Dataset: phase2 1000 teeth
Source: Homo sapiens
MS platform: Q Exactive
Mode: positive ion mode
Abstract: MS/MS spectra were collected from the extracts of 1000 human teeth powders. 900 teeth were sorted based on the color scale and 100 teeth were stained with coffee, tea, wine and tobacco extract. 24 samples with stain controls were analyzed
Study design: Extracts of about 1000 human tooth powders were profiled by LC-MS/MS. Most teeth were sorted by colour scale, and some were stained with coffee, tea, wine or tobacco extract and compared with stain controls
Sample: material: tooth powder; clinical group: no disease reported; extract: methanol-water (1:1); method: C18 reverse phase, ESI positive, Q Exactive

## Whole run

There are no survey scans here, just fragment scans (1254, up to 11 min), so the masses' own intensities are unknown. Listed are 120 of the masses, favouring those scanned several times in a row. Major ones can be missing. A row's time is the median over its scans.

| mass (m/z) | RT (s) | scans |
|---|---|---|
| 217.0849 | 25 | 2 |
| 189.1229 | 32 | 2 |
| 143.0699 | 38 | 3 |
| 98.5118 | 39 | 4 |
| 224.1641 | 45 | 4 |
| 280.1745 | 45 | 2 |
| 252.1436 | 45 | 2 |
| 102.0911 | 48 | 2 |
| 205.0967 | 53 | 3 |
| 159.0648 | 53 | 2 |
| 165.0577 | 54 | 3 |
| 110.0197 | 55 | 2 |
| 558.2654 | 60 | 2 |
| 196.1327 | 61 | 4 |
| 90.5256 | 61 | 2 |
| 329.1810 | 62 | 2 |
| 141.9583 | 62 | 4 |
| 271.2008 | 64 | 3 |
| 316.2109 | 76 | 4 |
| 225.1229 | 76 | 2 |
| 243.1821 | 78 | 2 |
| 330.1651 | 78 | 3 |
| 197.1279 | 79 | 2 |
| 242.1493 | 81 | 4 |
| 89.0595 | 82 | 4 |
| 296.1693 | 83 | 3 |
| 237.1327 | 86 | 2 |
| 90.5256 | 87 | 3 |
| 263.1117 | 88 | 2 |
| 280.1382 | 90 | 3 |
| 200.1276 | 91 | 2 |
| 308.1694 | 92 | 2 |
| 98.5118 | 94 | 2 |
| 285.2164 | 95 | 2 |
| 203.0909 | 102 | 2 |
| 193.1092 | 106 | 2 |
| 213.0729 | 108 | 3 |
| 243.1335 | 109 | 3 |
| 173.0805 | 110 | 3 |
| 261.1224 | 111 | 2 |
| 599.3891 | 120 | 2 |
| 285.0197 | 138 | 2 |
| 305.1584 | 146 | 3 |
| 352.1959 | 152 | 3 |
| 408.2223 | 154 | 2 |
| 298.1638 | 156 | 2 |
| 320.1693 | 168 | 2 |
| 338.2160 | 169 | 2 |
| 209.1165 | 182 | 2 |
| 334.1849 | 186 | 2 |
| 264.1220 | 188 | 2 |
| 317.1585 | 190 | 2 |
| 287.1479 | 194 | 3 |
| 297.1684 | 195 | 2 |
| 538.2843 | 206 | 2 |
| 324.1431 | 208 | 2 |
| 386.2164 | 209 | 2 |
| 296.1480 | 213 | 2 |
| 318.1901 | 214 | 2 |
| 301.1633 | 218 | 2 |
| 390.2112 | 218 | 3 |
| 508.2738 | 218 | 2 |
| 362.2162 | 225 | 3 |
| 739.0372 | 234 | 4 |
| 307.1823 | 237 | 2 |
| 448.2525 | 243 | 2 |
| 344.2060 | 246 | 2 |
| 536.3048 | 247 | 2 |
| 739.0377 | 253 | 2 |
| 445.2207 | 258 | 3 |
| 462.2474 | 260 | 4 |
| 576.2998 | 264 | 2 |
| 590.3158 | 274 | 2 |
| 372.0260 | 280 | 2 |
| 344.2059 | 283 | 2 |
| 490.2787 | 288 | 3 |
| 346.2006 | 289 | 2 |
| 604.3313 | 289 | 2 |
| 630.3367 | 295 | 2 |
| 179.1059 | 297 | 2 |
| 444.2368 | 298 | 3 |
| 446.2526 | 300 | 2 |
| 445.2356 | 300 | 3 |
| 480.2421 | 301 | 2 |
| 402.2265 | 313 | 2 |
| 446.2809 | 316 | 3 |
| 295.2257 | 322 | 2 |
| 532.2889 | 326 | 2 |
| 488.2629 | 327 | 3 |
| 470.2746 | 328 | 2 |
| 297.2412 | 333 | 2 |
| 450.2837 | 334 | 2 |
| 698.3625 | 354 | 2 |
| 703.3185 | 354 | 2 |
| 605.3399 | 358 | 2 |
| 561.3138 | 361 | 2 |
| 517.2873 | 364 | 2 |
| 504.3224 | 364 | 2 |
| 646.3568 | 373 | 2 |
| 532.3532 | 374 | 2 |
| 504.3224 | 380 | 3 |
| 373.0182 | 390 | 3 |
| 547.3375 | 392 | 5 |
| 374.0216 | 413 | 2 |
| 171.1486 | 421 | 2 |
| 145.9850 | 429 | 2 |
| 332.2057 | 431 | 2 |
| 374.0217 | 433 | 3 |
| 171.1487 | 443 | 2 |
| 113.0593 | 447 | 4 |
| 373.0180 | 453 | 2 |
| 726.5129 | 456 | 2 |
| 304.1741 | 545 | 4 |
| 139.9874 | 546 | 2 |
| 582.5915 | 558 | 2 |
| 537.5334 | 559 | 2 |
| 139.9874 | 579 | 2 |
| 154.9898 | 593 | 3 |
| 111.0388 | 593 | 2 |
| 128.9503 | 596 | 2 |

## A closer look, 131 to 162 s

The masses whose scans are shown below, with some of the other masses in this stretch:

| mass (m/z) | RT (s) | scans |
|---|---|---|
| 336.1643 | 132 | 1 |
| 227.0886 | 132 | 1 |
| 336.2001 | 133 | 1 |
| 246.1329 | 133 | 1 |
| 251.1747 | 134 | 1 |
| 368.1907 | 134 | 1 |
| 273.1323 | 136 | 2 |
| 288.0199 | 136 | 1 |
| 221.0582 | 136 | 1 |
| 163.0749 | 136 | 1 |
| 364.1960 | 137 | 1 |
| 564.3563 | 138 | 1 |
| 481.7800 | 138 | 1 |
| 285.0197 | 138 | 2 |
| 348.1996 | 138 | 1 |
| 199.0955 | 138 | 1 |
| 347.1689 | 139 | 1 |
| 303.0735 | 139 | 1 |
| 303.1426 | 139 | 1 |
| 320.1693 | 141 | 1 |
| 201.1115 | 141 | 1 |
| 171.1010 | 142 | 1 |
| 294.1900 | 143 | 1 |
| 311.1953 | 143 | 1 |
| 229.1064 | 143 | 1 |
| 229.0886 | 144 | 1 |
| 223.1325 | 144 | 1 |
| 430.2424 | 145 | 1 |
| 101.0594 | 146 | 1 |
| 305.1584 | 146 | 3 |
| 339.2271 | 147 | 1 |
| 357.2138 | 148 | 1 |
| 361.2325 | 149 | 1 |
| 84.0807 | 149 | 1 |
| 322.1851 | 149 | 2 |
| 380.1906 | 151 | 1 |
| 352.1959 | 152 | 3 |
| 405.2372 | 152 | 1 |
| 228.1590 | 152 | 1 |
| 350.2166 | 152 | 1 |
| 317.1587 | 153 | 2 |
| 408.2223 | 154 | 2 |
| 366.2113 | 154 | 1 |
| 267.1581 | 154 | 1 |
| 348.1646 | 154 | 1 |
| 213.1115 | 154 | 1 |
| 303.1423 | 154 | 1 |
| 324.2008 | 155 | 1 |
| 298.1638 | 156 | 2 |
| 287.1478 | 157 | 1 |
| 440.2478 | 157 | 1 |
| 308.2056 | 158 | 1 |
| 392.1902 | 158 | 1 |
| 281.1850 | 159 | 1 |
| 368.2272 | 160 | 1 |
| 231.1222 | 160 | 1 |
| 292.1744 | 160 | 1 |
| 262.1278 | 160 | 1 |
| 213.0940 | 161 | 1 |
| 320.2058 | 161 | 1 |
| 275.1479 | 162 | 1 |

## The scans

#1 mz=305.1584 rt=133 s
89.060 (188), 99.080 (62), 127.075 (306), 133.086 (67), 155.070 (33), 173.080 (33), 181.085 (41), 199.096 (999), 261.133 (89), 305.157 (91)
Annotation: Likely formula C14H24O7 ([M+H]+, ion C14H25O7+). (p = 0.73).
Fragment ions:
- 89.060 = C4H9O2+
- 99.080 = C6H11O+
- 127.075 = C7H11O2+
- 133.086 = C6H13O3+
- 199.096 = C10H15O4+
- 261.133 = C12H21O6+ (loss of C2H4O)
- 305.157 = C14H25O7+ (precursor)

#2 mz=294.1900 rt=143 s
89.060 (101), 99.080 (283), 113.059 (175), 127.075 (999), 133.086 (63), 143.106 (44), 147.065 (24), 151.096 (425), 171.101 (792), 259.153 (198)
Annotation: Likely formula C13H24O6 ([M+NH4]+, ion C13H28NO6+). (p = 0.99).
Fragment ions:
- 89.060 = C4H9O2+
- 99.080 = C6H11O+
- 113.059 = C6H9O2+
- 127.075 = C7H11O2+
- 133.086 = C6H13O3+
- 143.106 = C8H15O2+
- 151.096 = C6H15O4+
- 259.153 = C13H23O5+ (loss of H2O + NH3)
Chance of each structure for C13H24O6 [M+NH4]+:
- CC(=O)CCCCC(=O)OCCOCCOCCO (in silico): 17%
- other: 83%

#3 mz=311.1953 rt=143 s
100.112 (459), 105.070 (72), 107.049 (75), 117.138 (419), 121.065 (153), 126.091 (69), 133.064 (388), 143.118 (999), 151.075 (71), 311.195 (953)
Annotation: Likely formula C16H26N2O4 ([M+H]+, ion C16H27N2O4+). (p = 0.99).
Fragment ions:
- 100.112 = C6H14N+
- 105.070 = C8H9+
- 107.049 = C7H7O+
- 117.138 = C6H17N2+
- 121.065 = C8H9O+
- 126.091 = C7H12NO+
- 133.064 = C9H9O+
- 143.118 = C7H15N2O+
- 151.075 = C9H11O2+
- 311.195 = C16H27N2O4+ (precursor)
Chance of each structure for C16H26N2O4 [M+H]+:
- NCCCCCCNC(=O)OCC(O)COc1ccccc1 (in silico): 10%
- other: 90%

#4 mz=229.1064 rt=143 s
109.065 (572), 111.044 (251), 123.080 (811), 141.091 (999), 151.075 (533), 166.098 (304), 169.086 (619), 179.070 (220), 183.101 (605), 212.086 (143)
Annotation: The ion is C11H17O5+. (p = 1.00).
Fragment ions:
- 109.065 = C7H9O+
- 111.044 = C6H7O2+
- 123.080 = C8H11O+
- 141.091 = C8H13O2+ (loss of C3H4O3)
- 151.075 = C9H11O2+ (loss of C2H6O3)
- 166.098 = C10H14O2+•
- 169.086 = C9H13O3+ (loss of C2H4O2)
- 179.070 = C10H11O3+
- 183.101 = C10H15O3+ (loss of CH2O2)

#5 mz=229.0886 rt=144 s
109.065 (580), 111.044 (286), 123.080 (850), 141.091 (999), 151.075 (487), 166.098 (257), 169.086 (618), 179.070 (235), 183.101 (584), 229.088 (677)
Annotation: Likely formula C11H16O3S ([M+H]+, ion C11H17O3S+). (p = 0.94).
Fragment ions:
- 109.065 = C7H9O+
- 111.044 = C6H7O2+
- 123.080 = C8H11O+
- 141.091 = C8H13O2+ (loss of C3H4OS)
- 151.075 = C9H11O2+ (loss of C2H6OS)
- 166.098 = C10H14O2+•
- 169.086 = C9H13O3+ (loss of C2H4S)
- 179.070 = C10H11O3+
- 183.101 = C10H15O3+ (loss of CH2S)
- 229.088 = C11H17O3S+ (precursor)

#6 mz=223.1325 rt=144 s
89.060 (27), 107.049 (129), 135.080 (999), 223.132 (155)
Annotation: The ion is C13H19O3+. (p = 1.00).
Fragment ions:
- 107.049 = C7H7O+
- 135.080 = C9H11O+ (loss of C4H8O2)
- 223.132 = C13H19O3+ (precursor)

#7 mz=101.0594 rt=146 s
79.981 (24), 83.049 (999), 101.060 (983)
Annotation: The ion is C5H9O2+. Possibly formed in the source. (p = 0.95).
Fragment ions:
- 83.049 = C5H7O+ (loss of H2O)
- 101.060 = C5H9O2+ (precursor)

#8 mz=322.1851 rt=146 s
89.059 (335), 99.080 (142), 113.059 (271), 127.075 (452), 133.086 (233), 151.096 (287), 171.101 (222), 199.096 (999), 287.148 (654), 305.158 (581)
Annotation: This mass peaks at the same time as that of scan 1, and the two masses fit one molecule, C14H24O7, as [M+H]+ there and [M+NH4]+ here. So this ion is probably C14H28NO7+.
Fragment ions:
- 89.059 = C4H9O2+
- 99.080 = C6H11O+
- 113.059 = C6H9O2+
- 127.075 = C7H11O2+
- 133.086 = C6H13O3+
- 151.096 = C6H15O4+
- 171.101 = C9H15O3+
- 287.148 = C14H23O6+ (loss of H2O + NH3)
- 305.158 = C14H25O7+ (loss of NH3)

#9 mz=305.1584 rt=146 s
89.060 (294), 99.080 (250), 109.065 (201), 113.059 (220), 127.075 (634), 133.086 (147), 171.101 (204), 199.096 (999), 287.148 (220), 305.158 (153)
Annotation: Tentative composition C14H25O7+. (p = 0.82).
Fragment ions:
- 89.060 = C4H9O2+
- 99.080 = C6H11O+
- 109.065 = C7H9O+
- 113.059 = C6H9O2+
- 127.075 = C7H11O2+
- 133.086 = C6H13O3+
- 171.101 = C9H15O3+
- 199.096 = C10H15O4+
- 287.148 = C14H23O6+ (loss of H2O)
- 305.158 = C14H25O7+ (precursor)

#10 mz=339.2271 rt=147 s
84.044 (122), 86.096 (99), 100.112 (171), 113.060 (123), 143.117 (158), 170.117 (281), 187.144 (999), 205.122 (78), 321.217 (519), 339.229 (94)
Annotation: Likely formula C18H30N2O4 ([M+H]+, ion C18H31N2O4+). (p = 0.72).
Fragment ions:
- 84.044 = C4H6NO+
- 86.096 = C5H12N+
- 100.112 = C6H14N+
- 113.060 = C6H9O2+
- 143.117 = C7H15N2O+
- 170.117 = C9H16NO2+
- 187.144 = C9H19N2O2+
- 205.122 = C13H17O2+
- 321.217 = C18H29N2O3+ (loss of H2O)
- 339.229 = C18H31N2O4+ (precursor)

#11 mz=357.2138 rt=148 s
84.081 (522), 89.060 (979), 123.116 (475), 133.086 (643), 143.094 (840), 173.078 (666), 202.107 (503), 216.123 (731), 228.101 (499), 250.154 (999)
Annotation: By mass alone: 133.086 C6H13O3+, 123.116 C9H15+, 89.060 C4H9O2+, 84.081 C5H10N+. Commonly read as 133.086 (polyethylene glycol unit), 89.060 (polyethylene glycol unit), 84.081 (lysine or pipecolate immonium), though other structures fit.

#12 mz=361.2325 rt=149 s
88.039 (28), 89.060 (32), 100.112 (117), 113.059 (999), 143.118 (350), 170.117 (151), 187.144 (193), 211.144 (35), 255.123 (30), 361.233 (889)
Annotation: Candidate ion formulas, none certain: C17H33N2O6+ 0.59. If right, neutral C17H32N2O6, [M+H]+. Under C17H33N2O6+: fragment formulas: 187.144 C9H19N2O2+, 170.117 C9H16NO2+, 143.118 C7H15N2O+, 113.059 C6H9O2+, 100.112 C6H14N+.

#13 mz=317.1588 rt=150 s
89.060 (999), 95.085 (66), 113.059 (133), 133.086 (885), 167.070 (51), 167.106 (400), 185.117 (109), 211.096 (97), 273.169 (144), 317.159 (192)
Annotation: Tentative composition C15H25O7+. (p = 0.79).
Fragment ions:
- 89.060 = C4H9O2+
- 95.085 = C7H11+
- 113.059 = C6H9O2+
- 133.086 = C6H13O3+
- 167.070 = C9H11O3+
- 167.106 = C10H15O2+
- 185.117 = C10H17O3+
- 211.096 = C11H15O4+
- 273.169 = C14H25O5+ (loss of CO2)
- 317.159 = C15H25O7+ (precursor)

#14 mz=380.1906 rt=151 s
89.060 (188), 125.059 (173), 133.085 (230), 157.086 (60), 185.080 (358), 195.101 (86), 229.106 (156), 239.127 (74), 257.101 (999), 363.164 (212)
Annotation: Likely formula C16H26O9 ([M+NH4]+, ion C16H30NO9+). (p = 0.77).
Fragment ions:
- 89.060 = C4H9O2+
- 125.059 = C7H9O2+
- 133.085 = C6H13O3+
- 157.086 = C8H13O3+
- 185.080 = C9H13O4+
- 195.101 = C11H15O3+
- 229.106 = C11H17O5+
- 239.127 = C13H19O4+
- 363.164 = C16H27O9+ (loss of NH3)

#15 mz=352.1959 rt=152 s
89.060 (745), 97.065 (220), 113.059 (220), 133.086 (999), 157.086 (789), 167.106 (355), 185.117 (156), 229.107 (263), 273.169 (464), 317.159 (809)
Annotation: Tentative composition C15H30NO8+. (p = 0.65).
Fragment ions:
- 89.060 = C4H9O2+
- 97.065 = C6H9O+
- 113.059 = C6H9O2+
- 133.086 = C6H13O3+
- 157.086 = C8H13O3+
- 167.106 = C10H15O2+
- 185.117 = C10H17O3+
- 273.169 = C14H25O5+ (loss of CH5NO3)
- 317.159 = C15H25O7+ (loss of H2O + NH3)

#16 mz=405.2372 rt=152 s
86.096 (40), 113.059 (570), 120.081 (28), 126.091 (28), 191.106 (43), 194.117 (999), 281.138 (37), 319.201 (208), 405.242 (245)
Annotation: Tentative composition C22H33N2O5+. (p = 0.62).
Fragment ions:
- 86.096 = C5H12N+
- 113.059 = C6H9O2+
- 191.106 = C12H15O2+
- 194.117 = C11H16NO2+
- 319.201 = C18H27N2O3+ (loss of C4H6O2)
- 405.242 = C22H33N2O5+ (precursor)

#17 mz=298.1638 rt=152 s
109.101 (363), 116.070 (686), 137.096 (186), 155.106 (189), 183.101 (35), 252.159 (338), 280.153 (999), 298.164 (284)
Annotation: Likely formula C15H23NO5 ([M+H]+, ion C15H24NO5+). (p = 0.99).
Fragment ions:
- 109.101 = C8H13+
- 116.070 = C5H10NO2+
- 137.096 = C9H13O+
- 155.106 = C9H15O2+
- 252.159 = C14H22NO3+ (loss of CH2O2)
- 280.153 = C15H22NO4+ (loss of H2O)
- 298.164 = C15H24NO5+ (precursor)
Chance of each structure for C15H23NO5 [M+H]+:
- CC1(C(=O)N2CCCC2C(=O)O)CCC(C(=O)O)C1(C)C: 15%
- CC1(C(=O)O)CCC(C(=O)N2CCCC2C(=O)O)C1(C)C (in silico): 13%
- other: 72%

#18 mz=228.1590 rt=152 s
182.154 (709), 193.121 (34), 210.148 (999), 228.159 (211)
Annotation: Likely formula C12H21NO3 ([M+H]+, ion C12H22NO3+). (p = 0.94).
Fragment ions:
- 182.154 = C11H20NO+ (loss of CH2O2)
- 210.148 = C12H20NO2+ (loss of H2O)
- 228.159 = C12H22NO3+ (precursor)

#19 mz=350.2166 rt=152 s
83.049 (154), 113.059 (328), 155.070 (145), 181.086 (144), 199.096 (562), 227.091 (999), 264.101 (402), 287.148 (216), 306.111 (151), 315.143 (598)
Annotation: Tentative composition C16H32NO7+. This scan alone may not settle the call. Some main peaks are unassigned, so the spectrum may be mixed.

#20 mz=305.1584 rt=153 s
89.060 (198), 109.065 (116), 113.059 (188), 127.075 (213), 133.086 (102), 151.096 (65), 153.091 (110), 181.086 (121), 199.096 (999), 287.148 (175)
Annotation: Tentative composition C14H25O7+. (p = 0.82).
Fragment ions:
- 89.060 = C4H9O2+
- 109.065 = C7H9O+
- 113.059 = C6H9O2+
- 127.075 = C7H11O2+
- 133.086 = C6H13O3+
- 151.096 = C6H15O4+
- 153.091 = C9H13O2+
- 199.096 = C10H15O4+
- 287.148 = C14H23O6+ (loss of H2O)

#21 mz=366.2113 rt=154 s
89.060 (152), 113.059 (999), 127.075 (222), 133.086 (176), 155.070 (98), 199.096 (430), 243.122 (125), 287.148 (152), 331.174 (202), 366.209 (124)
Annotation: Likely formula C16H28O8 ([M+NH4]+, ion C16H32NO8+). This scan alone may not settle the call. (p = 0.75).
Fragment ions:
- 89.060 = C4H9O2+
- 113.059 = C6H9O2+
- 127.075 = C7H11O2+
- 133.086 = C6H13O3+
- 155.070 = C8H11O3+
- 199.096 = C10H15O4+
- 287.148 = C14H23O6+
- 331.174 = C16H27O7+ (loss of H2O + NH3)
- 366.209 = C16H32NO8+ (precursor)

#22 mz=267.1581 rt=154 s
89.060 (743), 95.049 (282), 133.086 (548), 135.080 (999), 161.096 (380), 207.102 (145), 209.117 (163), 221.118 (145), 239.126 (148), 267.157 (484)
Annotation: The ion is C15H23O4+. (p = 1.00).
Fragment ions:
- 95.049 = C6H7O+
- 135.080 = C9H11O+
- 161.096 = C11H13O+
- 207.102 = C12H15O3+ (loss of C3H8O)
- 209.117 = C12H17O3+ (loss of C3H6O)
- 221.118 = C13H17O3+ (loss of C2H6O)
- 239.126 = C13H19O4+ (loss of C2H4)
- 267.157 = C15H23O4+ (precursor)

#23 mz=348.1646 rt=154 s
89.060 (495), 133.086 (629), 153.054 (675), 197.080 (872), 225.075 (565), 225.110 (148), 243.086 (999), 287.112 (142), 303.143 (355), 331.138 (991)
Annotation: Likely formula C15H22O8 ([M+NH4]+, ion C15H26NO8+). (p = 0.85).
Fragment ions:
- 89.060 = C4H9O2+
- 133.086 = C6H13O3+
- 153.054 = C8H9O3+
- 197.080 = C10H13O4+
- 243.086 = C11H15O6+
- 287.112 = C13H19O7+ (loss of C2H7NO)
- 303.143 = C14H23O7+ (loss of CH3NO)
- 331.138 = C15H23O8+ (loss of NH3)

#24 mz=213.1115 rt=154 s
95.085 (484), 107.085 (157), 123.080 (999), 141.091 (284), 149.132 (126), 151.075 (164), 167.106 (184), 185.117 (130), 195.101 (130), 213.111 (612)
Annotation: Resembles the [M+H]+ spectrum of Cantharidin (CC12C(=O)OC(=O)C1(C)C1CCC2O1, m/z 197.0808); the precursor differs by +CH4. Likely C11H16O4, observed as [M+H]+. The scaffold is a hypothesis.
Fragment ions:
- 95.085 = C7H11+
- 107.085 = C8H11+
- 123.080 = C8H11O+ (loss of C3H6O3)
- 141.091 = C8H13O2+ (loss of C3H4O2)
- 151.075 = C9H11O2+ (loss of C2H6O2)
- 167.106 = C10H15O2+ (loss of CH2O2)
- 185.117 = C10H17O3+ (loss of CO)
- 195.101 = C11H15O3+ (loss of H2O)
- 213.111 = C11H17O4+ (precursor)

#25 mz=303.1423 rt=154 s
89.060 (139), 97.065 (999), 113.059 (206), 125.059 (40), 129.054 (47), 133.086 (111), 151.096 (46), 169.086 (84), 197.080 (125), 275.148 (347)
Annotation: Tentative composition C14H23O7+. (p = 0.77).
Fragment ions:
- 89.060 = C4H9O2+
- 97.065 = C6H9O+
- 113.059 = C6H9O2+
- 129.054 = C6H9O3+
- 133.086 = C6H13O3+
- 151.096 = C6H15O4+
- 169.086 = C9H13O3+
- 197.080 = C10H13O4+
- 275.148 = C13H23O6+ (loss of CO)

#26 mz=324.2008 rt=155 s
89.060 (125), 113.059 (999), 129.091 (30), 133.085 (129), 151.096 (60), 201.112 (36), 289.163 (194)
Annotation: Tentative composition C14H30NO7+. This ion alone may not settle the call. (p = 0.53).
Fragment ions:
- 89.060 = C4H9O2+
- 113.059 = C6H9O2+
- 133.085 = C6H13O3+
- 151.096 = C6H15O4+
- 289.163 = C14H25O6+ (loss of H2O + NH3)

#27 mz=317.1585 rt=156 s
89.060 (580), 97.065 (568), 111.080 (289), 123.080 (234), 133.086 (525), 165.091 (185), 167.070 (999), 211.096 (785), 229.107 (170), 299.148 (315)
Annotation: The ion is C15H25O7+. (p = 0.92).
Fragment ions:
- 89.060 = C4H9O2+
- 97.065 = C6H9O+
- 111.080 = C7H11O+
- 123.080 = C8H11O+
- 133.086 = C6H13O3+
- 165.091 = C10H13O2+
- 167.070 = C9H11O3+
- 211.096 = C11H15O4+
- 229.107 = C11H17O5+ (loss of C4H8O2)
- 299.148 = C15H23O6+ (loss of H2O)

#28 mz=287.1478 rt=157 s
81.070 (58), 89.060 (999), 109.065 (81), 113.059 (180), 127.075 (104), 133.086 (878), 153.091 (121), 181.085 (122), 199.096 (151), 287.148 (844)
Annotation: Tentative composition C14H23O6+. This scan alone may not settle the call. (p = 0.73).
Fragment ions:
- 81.070 = C6H9+
- 89.060 = C4H9O2+
- 109.065 = C7H9O+
- 113.059 = C6H9O2+
- 127.075 = C7H11O2+
- 133.086 = C6H13O3+
- 153.091 = C9H13O2+
- 181.085 = C10H13O3+
- 199.096 = C10H15O4+ (loss of C4H8O2)
- 287.148 = C14H23O6+ (precursor)

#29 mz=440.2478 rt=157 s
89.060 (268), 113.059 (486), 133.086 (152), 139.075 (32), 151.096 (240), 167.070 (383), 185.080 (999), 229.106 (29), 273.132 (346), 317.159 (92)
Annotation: Likely formula C19H34O10 ([M+NH4]+, ion C19H38NO10+). (p = 0.97).
Fragment ions:
- 89.060 = C4H9O2+
- 113.059 = C6H9O2+
- 133.086 = C6H13O3+
- 151.096 = C6H15O4+
- 167.070 = C9H11O3+
- 185.080 = C9H13O4+

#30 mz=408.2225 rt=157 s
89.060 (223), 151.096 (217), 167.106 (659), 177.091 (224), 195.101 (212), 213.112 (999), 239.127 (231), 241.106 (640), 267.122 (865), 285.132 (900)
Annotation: Likely formula C18H30O9 ([M+NH4]+, ion C18H34NO9+). This scan alone may not settle the call. (p = 0.83).
Fragment ions:
- 89.060 = C4H9O2+
- 151.096 = C6H15O4+
- 167.106 = C10H15O2+
- 177.091 = C11H13O2+
- 195.101 = C11H15O3+
- 213.112 = C11H17O4+

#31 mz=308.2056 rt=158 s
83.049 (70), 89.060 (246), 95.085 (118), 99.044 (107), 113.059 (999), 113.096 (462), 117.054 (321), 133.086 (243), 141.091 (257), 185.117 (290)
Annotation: Tentative composition C14H30NO6+. (p = 0.51).
Fragment ions:
- 83.049 = C5H7O+
- 89.060 = C4H9O2+
- 95.085 = C7H11+
- 99.044 = C5H7O2+
- 113.059 = C6H9O2+
- 113.096 = C7H13O+
- 117.054 = C5H9O3+
- 133.086 = C6H13O3+
- 141.091 = C8H13O2+

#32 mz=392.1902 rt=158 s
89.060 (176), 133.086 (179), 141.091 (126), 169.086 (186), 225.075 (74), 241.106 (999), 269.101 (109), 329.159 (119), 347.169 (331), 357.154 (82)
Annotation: Best formula C17H26O9 as [M+NH4]+; not identified further.
Fragment ions:
- 89.060 = C4H9O2+
- 133.086 = C6H13O3+
- 141.091 = C8H13O2+
- 169.086 = C9H13O3+
- 241.106 = C12H17O5+
- 329.159 = C16H25O7+ (loss of CH5NO2)
- 347.169 = C16H27O8+ (loss of CH3NO)
- 357.154 = C17H25O8+ (loss of H2O + NH3)

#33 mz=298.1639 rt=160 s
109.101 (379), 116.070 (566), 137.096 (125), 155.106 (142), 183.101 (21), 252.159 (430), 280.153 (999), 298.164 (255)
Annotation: Likely formula C15H23NO5 ([M+H]+, ion C15H24NO5+). (p = 0.99).
Fragment ions:
- 109.101 = C8H13+
- 116.070 = C5H10NO2+
- 137.096 = C9H13O+
- 155.106 = C9H15O2+
- 252.159 = C14H22NO3+ (loss of CH2O2)
- 280.153 = C15H22NO4+ (loss of H2O)
- 298.164 = C15H24NO5+ (precursor)
Chance of each structure for C15H23NO5 [M+H]+:
- CC1(C(=O)N2CCCC2C(=O)O)CCC(C(=O)O)C1(C)C: 15%
- CC1(C(=O)O)CCC(C(=O)N2CCCC2C(=O)O)C1(C)C (in silico): 13%
- other: 72%

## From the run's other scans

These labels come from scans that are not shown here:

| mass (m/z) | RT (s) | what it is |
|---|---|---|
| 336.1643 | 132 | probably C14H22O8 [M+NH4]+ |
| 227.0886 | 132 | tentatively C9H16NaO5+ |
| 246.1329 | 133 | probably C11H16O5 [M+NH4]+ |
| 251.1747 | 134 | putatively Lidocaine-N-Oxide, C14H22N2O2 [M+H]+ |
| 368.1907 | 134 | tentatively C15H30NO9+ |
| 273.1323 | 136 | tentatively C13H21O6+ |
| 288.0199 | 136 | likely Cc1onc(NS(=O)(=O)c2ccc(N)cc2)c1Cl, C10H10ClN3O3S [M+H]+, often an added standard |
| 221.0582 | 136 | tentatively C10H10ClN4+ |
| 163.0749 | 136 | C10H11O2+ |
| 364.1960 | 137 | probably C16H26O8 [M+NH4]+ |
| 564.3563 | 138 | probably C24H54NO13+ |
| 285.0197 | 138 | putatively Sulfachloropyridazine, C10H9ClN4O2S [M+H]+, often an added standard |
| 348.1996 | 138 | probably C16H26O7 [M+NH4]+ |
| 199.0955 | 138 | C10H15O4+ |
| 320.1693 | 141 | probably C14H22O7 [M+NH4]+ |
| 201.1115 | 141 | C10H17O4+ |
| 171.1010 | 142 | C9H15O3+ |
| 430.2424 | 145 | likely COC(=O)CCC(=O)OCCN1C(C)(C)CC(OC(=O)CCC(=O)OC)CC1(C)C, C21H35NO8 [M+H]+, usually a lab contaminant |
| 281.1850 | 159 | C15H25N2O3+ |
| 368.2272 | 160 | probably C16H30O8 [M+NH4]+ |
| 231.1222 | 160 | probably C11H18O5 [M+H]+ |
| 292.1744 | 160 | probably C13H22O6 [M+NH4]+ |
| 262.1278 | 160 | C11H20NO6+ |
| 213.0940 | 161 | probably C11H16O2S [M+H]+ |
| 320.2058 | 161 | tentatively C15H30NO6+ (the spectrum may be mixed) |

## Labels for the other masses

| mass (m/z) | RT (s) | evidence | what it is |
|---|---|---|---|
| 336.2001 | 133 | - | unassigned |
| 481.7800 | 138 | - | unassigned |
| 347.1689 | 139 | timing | probably [M+H]+ of the molecule that gives 364.1960 (C16H26O8) |
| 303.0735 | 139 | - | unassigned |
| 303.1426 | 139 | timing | probably [M+H]+ of the molecule that gives 320.1693 (C14H22O7) |
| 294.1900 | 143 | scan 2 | probably C13H24O6 [M+NH4]+ |
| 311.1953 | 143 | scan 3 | probably C16H26N2O4 [M+H]+ |
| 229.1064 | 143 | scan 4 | C11H17O5+ |
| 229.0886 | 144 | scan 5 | probably C11H16O3S [M+H]+ |
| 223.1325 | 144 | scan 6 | C13H19O3+ |
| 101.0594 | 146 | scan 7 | probably C5H9O2+ |
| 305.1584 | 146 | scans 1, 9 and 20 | probably C14H24O7 [M+H]+ |
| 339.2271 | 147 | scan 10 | probably C18H30N2O4 [M+H]+ |
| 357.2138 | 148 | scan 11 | unassigned |
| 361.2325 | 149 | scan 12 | unassigned |
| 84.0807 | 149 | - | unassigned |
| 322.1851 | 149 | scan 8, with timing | probably [M+NH4]+ of the molecule that gives 305.1584 (C14H24O7) |
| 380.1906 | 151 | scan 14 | probably C16H26O9 [M+NH4]+ |
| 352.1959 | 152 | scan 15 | tentatively C15H30NO8+ |
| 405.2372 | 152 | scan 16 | tentatively C22H33N2O5+ |
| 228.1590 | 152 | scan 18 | probably C12H21NO3 [M+H]+ |
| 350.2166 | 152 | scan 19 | tentatively C16H32NO7+ (the spectrum may be mixed) |
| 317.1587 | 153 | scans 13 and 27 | tentatively C15H25O7+ |
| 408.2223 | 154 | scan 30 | probably C18H30O9 [M+NH4]+ |
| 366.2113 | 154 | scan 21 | probably C16H28O8 [M+NH4]+ |
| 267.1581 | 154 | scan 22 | C15H23O4+ |
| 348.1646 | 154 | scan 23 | probably C15H22O8 [M+NH4]+ |
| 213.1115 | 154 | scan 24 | probably C11H16O4 [M+H]+ |
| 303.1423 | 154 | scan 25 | tentatively C14H23O7+ |
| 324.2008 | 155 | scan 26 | tentatively C14H30NO7+ |
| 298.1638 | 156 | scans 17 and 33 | probably C15H23NO5 [M+H]+ |
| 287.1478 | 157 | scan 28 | tentatively C14H23O6+ |
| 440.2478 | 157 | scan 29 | probably C19H34O10 [M+NH4]+ |
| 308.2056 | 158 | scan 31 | tentatively C14H30NO6+ |
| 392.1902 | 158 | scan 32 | probably C17H26O9 [M+NH4]+ |
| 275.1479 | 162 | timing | probably [M+H]+ of the molecule that gives 292.1744 (C13H22O6) |

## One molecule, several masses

- At 137 s, 2 masses probably come from one molecule, C16H26O8: 364.1960 [M+NH4]+ and 347.1689 [M+H]+.
- At 141 s, 2 masses probably come from one molecule, C14H22O7: 320.1693 [M+NH4]+ and 303.1426 [M+H]+.
- At 146 s, 2 masses probably come from one molecule, C14H24O7: 305.1584 [M+H]+ and 322.1851 [M+NH4]+.
- At 160 s, 2 masses probably come from one molecule, C13H22O6: 292.1744 [M+NH4]+ and 275.1479 [M+H]+.